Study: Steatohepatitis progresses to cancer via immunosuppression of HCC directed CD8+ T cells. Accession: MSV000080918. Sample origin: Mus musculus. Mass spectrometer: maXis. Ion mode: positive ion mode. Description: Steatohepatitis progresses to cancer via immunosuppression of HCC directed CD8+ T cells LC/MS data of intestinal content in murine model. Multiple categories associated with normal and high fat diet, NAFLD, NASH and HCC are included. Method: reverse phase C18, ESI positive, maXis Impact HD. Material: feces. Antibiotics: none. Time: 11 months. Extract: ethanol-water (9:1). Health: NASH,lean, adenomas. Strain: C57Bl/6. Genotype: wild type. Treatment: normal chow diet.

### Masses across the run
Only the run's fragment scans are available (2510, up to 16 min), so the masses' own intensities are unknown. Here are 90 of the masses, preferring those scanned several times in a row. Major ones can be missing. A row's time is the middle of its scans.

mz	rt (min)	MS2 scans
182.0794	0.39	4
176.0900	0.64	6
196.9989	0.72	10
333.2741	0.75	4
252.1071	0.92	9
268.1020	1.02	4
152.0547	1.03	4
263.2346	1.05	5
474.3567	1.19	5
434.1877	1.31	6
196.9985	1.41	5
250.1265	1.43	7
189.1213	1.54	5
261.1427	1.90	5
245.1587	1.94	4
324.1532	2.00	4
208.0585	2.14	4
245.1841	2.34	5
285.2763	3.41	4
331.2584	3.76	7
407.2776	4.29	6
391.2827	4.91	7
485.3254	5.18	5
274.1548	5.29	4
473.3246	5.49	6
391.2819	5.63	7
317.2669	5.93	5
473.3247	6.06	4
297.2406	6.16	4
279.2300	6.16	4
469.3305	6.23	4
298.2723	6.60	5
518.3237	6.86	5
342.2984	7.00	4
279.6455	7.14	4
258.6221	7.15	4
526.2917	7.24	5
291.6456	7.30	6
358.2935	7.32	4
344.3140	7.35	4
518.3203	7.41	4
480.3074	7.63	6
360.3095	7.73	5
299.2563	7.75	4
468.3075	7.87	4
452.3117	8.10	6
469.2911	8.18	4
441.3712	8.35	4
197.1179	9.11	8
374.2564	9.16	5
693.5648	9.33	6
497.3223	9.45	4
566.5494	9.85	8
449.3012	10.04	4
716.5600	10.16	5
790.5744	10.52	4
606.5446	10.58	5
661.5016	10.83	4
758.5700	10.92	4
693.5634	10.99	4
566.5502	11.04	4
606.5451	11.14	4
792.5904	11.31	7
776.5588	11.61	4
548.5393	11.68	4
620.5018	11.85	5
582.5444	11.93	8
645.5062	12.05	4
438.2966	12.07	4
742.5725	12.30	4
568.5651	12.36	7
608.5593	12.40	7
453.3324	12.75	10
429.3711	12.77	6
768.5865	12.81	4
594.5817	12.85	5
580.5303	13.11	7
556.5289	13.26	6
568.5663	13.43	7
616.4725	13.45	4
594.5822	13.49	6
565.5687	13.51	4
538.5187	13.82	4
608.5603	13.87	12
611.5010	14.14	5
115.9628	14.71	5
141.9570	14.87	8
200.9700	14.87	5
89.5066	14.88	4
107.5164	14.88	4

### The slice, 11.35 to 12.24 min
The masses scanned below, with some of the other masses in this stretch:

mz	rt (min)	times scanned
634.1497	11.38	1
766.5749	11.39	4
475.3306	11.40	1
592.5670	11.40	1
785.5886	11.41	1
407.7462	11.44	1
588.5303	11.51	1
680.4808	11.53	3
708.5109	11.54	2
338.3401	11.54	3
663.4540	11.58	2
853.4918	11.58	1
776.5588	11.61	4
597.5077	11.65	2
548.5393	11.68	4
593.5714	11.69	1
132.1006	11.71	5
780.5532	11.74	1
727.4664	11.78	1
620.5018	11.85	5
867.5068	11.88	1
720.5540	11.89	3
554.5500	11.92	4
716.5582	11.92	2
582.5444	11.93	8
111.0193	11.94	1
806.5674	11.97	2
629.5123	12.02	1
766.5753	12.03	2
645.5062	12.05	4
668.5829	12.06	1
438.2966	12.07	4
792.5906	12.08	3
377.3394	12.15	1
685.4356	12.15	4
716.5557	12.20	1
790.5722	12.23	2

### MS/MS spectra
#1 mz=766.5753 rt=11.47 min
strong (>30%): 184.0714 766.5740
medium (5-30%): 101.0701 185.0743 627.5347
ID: Level 3: PC O-36:5 | C44H80NO7P | [M+H]+. Sum composition; the individual chains are not resolved.
Peaks:
184.0714 C5H15NO4P+
627.5347 C41H71O4+
766.5740 precursor

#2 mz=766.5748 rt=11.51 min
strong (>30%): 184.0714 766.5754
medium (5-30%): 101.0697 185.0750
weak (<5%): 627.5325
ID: Lipid: PC O-36:5 (C44H80NO7P, [M+H]+). Sum composition; the individual chains are not resolved.
Peaks:
184.0714 C5H15NO4P+
627.5325 C41H71O4+
766.5754 precursor

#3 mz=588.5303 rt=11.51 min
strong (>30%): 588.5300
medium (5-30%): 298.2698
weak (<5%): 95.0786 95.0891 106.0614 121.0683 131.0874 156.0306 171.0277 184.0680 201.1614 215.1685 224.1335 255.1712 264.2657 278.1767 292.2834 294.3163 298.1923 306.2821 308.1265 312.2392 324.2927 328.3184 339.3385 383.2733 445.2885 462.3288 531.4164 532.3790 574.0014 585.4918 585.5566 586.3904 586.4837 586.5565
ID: Tentative composition C36H71NNaO3+. Another ion of the same compound would help confirm this.

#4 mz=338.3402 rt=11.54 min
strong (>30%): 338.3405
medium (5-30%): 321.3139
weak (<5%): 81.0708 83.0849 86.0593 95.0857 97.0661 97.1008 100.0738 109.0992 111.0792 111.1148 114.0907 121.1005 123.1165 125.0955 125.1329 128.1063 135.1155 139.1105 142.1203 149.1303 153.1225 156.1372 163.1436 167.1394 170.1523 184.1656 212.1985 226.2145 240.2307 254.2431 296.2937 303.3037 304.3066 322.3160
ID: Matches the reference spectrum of FA 22:1 amide: C22H43NO, ion [M+H]+. Belongs to fatty acid amide.
Peaks:
81.0708 C6H9+
83.0849 C6H11+
86.0593 C4H8NO+
95.0857 C7H11+
97.1008 C7H13+
100.0738 C5H10NO+
109.0992 C8H13+
111.0792 C7H11O+
111.1148 C8H15+
114.0907 C6H12NO+
121.1005 C9H13+
123.1165 C9H15+
125.0955 C8H13O+
125.1329 C9H17+
128.1063 C7H14NO+
135.1155 C10H15+
139.1105 C9H15O+
142.1203 C8H16NO+
149.1303 C11H17+
156.1372 C9H18NO+
170.1523 C10H20NO+
212.1985 C13H26NO+
226.2145 C14H28NO+
240.2307 C15H30NO+
303.3037 C22H39+
321.3139 C22H41O+
338.3405 precursor

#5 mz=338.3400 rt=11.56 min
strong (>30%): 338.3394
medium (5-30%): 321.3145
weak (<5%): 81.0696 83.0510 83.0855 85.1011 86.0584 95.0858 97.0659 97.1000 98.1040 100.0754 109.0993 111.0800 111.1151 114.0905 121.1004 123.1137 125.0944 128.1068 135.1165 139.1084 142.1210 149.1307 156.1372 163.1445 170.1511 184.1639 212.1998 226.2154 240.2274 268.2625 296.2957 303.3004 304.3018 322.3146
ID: Likely formula C22H43NO ([M+H]+, ion C22H44NO+). (p = 0.97). Class: Fatty Acyls.
Peaks:
81.0696 C6H9+
83.0855 C6H11+
85.1011 C6H13+
86.0584 C4H8NO+
95.0858 C7H11+
97.1000 C7H13+
100.0754 C5H10NO+
109.0993 C8H13+
111.0800 C7H11O+
111.1151 C8H15+
114.0905 C6H12NO+
121.1004 C9H13+
125.0944 C8H13O+
128.1068 C7H14NO+
135.1165 C10H15+
142.1210 C8H16NO+
149.1307 C11H17+
156.1372 C9H18NO+
170.1511 C10H20NO+
212.1998 C13H26NO+
226.2154 C14H28NO+
268.2625 C17H34NO+
303.3004 C22H39+
321.3145 C22H41O+
338.3394 precursor

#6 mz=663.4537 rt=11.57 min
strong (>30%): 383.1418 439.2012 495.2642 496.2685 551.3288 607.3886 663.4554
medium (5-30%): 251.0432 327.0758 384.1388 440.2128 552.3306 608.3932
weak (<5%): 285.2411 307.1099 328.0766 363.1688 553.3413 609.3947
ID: [M+H]+, C42H63O4P, c1(C(C)(C)C)cc(C(C)(C)C)ccc1OP(=O)(Oc1ccc(C(C)(C)C)cc1C(C)(C)C)Oc1ccc(C(C)(C)C)cc1C(C)(C)C, Tris(2,4-di-tert-butylphenyl)phosphate [level 2]. (Organic phosphoric acids and derivatives).
Peaks:
439.2012 C26H32O4P+
495.2642 C30H40O4P+
551.3288 C34H48O4P+
607.3886 C38H56O4P+
663.4554 precursor

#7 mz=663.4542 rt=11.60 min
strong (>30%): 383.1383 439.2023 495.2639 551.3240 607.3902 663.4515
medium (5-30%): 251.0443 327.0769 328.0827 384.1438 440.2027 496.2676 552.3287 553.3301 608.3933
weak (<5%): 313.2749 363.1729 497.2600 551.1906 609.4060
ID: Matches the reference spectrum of Tris(2,4-di-tert-butylphenyl)phosphate. Formula C42H63O4P, ion [M+H]+, structure CC(C)(C)c1ccc(OP(=O)(Oc2ccc(C(C)(C)C)cc2C(C)(C)C)Oc2ccc(C(C)(C)C)cc2C(C)(C)C)c(C(C)(C)C)c1. Class: Organic acids and derivatives / Organic phosphoric acids and derivatives.
Peaks:
383.1383 C22H24O4P+
439.2023 C26H32O4P+
495.2639 C30H40O4P+
607.3902 C38H56O4P+
663.4515 precursor

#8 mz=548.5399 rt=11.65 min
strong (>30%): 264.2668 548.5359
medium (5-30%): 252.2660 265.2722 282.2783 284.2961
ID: ceramide; Cer 18:1;O2/18:0; C36H71NO3; [M+H-H2O]+. Double-bond positions are not determined.
Peaks:
252.2660 C17H34N+
264.2668 C18H34N+
282.2783 C18H36NO+
548.5359 precursor

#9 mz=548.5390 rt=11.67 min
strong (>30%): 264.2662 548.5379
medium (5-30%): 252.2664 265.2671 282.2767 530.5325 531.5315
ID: Level 3: Cer 18:1;O2/18:0 | C36H71NO3 | [M+H-H2O]+. Double-bond positions are not determined.
Peaks:
252.2664 C17H34N+
264.2662 C18H34N+
282.2767 C18H36NO+
548.5379 precursor

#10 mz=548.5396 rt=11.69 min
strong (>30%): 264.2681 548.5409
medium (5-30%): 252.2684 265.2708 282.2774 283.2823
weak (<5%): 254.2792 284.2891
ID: Fragments are those of a ceramide. Mass fits Cer 18:1;O2/18:0, C36H71NO3, as [M+H-H2O]+.
Peaks:
252.2684 C17H34N+
264.2681 C18H34N+
282.2774 C18H36NO+
548.5409 precursor

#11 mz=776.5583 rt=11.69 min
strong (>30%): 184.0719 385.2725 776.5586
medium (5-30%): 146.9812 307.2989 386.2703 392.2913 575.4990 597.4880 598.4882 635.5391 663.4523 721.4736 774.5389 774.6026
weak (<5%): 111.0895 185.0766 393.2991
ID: Composition C45H79NO7P+; not identified further. (p = 0.94). Class: Glycerophospholipids.
Peaks:
184.0719 C5H15NO4P+
307.2989 C21H39O+
385.2725 C25H37O3+
575.4990 C37H67O4+
597.4880 C39H65O4+
635.5391 C43H71O3+
663.4523 C42H64O4P+
776.5586 precursor

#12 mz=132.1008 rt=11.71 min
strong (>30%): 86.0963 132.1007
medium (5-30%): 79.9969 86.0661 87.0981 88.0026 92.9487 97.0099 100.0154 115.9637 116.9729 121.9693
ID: Likely formula C6H13NO2 ([M+H]+, ion C6H14NO2+). (p = 0.94). Class: Carboxylic acids and derivatives.
Peaks:
86.0963 C5H12N+
132.1007 precursor
Candidates for C6H13NO2 [M+H]+, with the chance of each:
Leucine, CC(C)CC(N)C(=O)O: 0.50
Isoleucine, CCC(C)C(N)C(=O)O: 0.07
other: 0.43

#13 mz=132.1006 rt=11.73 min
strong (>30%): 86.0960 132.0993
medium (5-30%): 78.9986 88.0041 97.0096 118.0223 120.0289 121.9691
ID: Likely formula C6H13NO2 ([M+H]+, ion C6H14NO2+). (p = 0.96). Class: Carboxylic acids and derivatives.
Peaks:
86.0960 C5H12N+
132.0993 precursor
Candidates for C6H13NO2 [M+H]+, with the chance of each:
Leucine, CC(C)CC(N)C(=O)O: 0.38
Isoleucine, CCC(C)C(N)C(=O)O: 0.03
other: 0.59

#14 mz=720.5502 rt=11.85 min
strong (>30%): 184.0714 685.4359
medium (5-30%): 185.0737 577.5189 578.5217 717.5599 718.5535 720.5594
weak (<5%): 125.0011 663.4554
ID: [M+H]+ of PC 31:0, C39H78NO8P (rule-based lipid annotation). Only the total of carbons and double bonds is known.
Peaks:
184.0714 C5H15NO4P+
577.5189 C37H69O4+

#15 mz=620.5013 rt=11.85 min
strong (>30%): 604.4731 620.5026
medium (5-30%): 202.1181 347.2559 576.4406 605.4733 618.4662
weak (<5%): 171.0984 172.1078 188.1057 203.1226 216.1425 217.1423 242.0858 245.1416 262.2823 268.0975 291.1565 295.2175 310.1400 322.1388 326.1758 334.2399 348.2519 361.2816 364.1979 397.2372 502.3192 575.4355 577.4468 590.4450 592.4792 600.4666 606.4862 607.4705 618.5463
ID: Tentative composition C36H71KNO4+. Another ion of the same compound would help confirm this. (p = 0.57).
Peaks:
171.0984 C9H15O3+
217.1423 C11H21O4+
361.2816 C22H42KO+
575.4355 C34H64KO4+
590.4450 C34H65KNO4+
606.4862 C35H69KNO4+
620.5026 precursor

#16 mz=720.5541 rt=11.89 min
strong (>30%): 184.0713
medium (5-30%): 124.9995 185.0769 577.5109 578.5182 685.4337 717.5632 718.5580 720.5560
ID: PC 31:0, C39H78NO8P, [M+H]+; phosphatidylcholine by its class-specific fragments. Only the total of carbons and double bonds is known.
Peaks:
124.9995 C2H6O4P+
184.0713 C5H15NO4P+
578.5182 C33H73NO4P+
720.5560 precursor

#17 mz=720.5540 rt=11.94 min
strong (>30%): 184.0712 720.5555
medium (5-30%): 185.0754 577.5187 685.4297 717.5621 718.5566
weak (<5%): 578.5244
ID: Level 3: PC 31:0 | C39H78NO8P | [M+H]+.
Peaks:
184.0712 C5H15NO4P+
577.5187 C37H69O4+
720.5555 precursor

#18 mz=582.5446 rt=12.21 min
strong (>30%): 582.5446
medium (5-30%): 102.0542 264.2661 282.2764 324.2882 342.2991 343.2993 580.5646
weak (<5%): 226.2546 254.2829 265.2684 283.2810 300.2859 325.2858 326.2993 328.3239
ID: Tentatively the lipid Cer 36:1;O3 (C36H71NO4, [M+H]+). (p = 0.62).
Peaks:
102.0542 C4H8NO2+
254.2829 C17H36N+
264.2661 C18H34N+
282.2764 C18H36NO+
300.2859 C18H38NO2+
324.2882 C20H38NO2+
326.2993 C20H40NO2+
342.2991 C20H40NO3+
582.5446 precursor

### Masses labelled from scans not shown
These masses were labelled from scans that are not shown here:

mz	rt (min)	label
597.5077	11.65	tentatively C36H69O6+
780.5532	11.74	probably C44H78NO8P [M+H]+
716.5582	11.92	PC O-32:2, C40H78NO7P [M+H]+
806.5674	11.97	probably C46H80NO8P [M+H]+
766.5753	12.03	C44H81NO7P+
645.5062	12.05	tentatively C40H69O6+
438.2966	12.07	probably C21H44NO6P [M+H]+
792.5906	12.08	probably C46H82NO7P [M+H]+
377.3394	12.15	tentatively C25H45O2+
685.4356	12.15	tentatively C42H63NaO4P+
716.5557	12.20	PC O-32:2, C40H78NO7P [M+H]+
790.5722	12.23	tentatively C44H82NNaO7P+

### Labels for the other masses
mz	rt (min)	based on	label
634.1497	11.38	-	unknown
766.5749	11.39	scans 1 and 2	PC O-36:5, C44H80NO7P [M+H]+
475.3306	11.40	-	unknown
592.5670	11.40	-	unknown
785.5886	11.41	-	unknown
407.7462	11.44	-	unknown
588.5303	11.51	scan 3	tentatively C36H71NNaO3+
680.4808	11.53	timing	probably [M+NH4]+ of the molecule that gives 663.4540 (putatively Tris(2,4-di-tert-butylphenyl)phosphate), usually a lab contaminant
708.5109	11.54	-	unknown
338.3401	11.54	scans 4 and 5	putatively FA 22:1 amide, C22H43NO [M+H]+, usually a lab contaminant
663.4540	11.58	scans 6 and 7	putatively Tris(2,4-di-tert-butylphenyl)phosphate, C42H63O4P [M+H]+, usually a lab contaminant
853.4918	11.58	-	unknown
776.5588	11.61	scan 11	C45H79NO7P+
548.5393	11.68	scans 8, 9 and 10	Cer 18:1;O2/18:0, C36H71NO3 [M+H-H2O]+
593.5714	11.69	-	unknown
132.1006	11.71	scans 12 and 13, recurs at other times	probably C6H13NO2 [M+H]+ (perhaps background, or a peak's tail)
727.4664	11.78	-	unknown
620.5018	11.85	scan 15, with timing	probably [M+K]+ of the molecule that gives 582.5444 (tentatively Cer 36:1;O3)
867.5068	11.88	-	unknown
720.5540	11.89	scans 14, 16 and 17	PC 31:0, C39H78NO8P [M+H]+
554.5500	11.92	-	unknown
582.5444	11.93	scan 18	tentatively Cer 36:1;O3, C36H71NO4 [M+H]+
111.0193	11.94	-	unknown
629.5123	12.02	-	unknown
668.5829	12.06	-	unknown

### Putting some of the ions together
- At 11.58 min, 2 masses probably come from one molecule, putatively Tris(2,4-di-tert-butylphenyl)phosphate (C42H63O4P), usually a lab contaminant: 663.4540 [M+H]+ and 680.4808 [M+NH4]+.
- At 11.93 min, 2 masses probably come from one molecule, tentatively Cer 36:1;O3 (C36H71NO4): 582.5444 [M+H]+ and 620.5018 [M+K]+.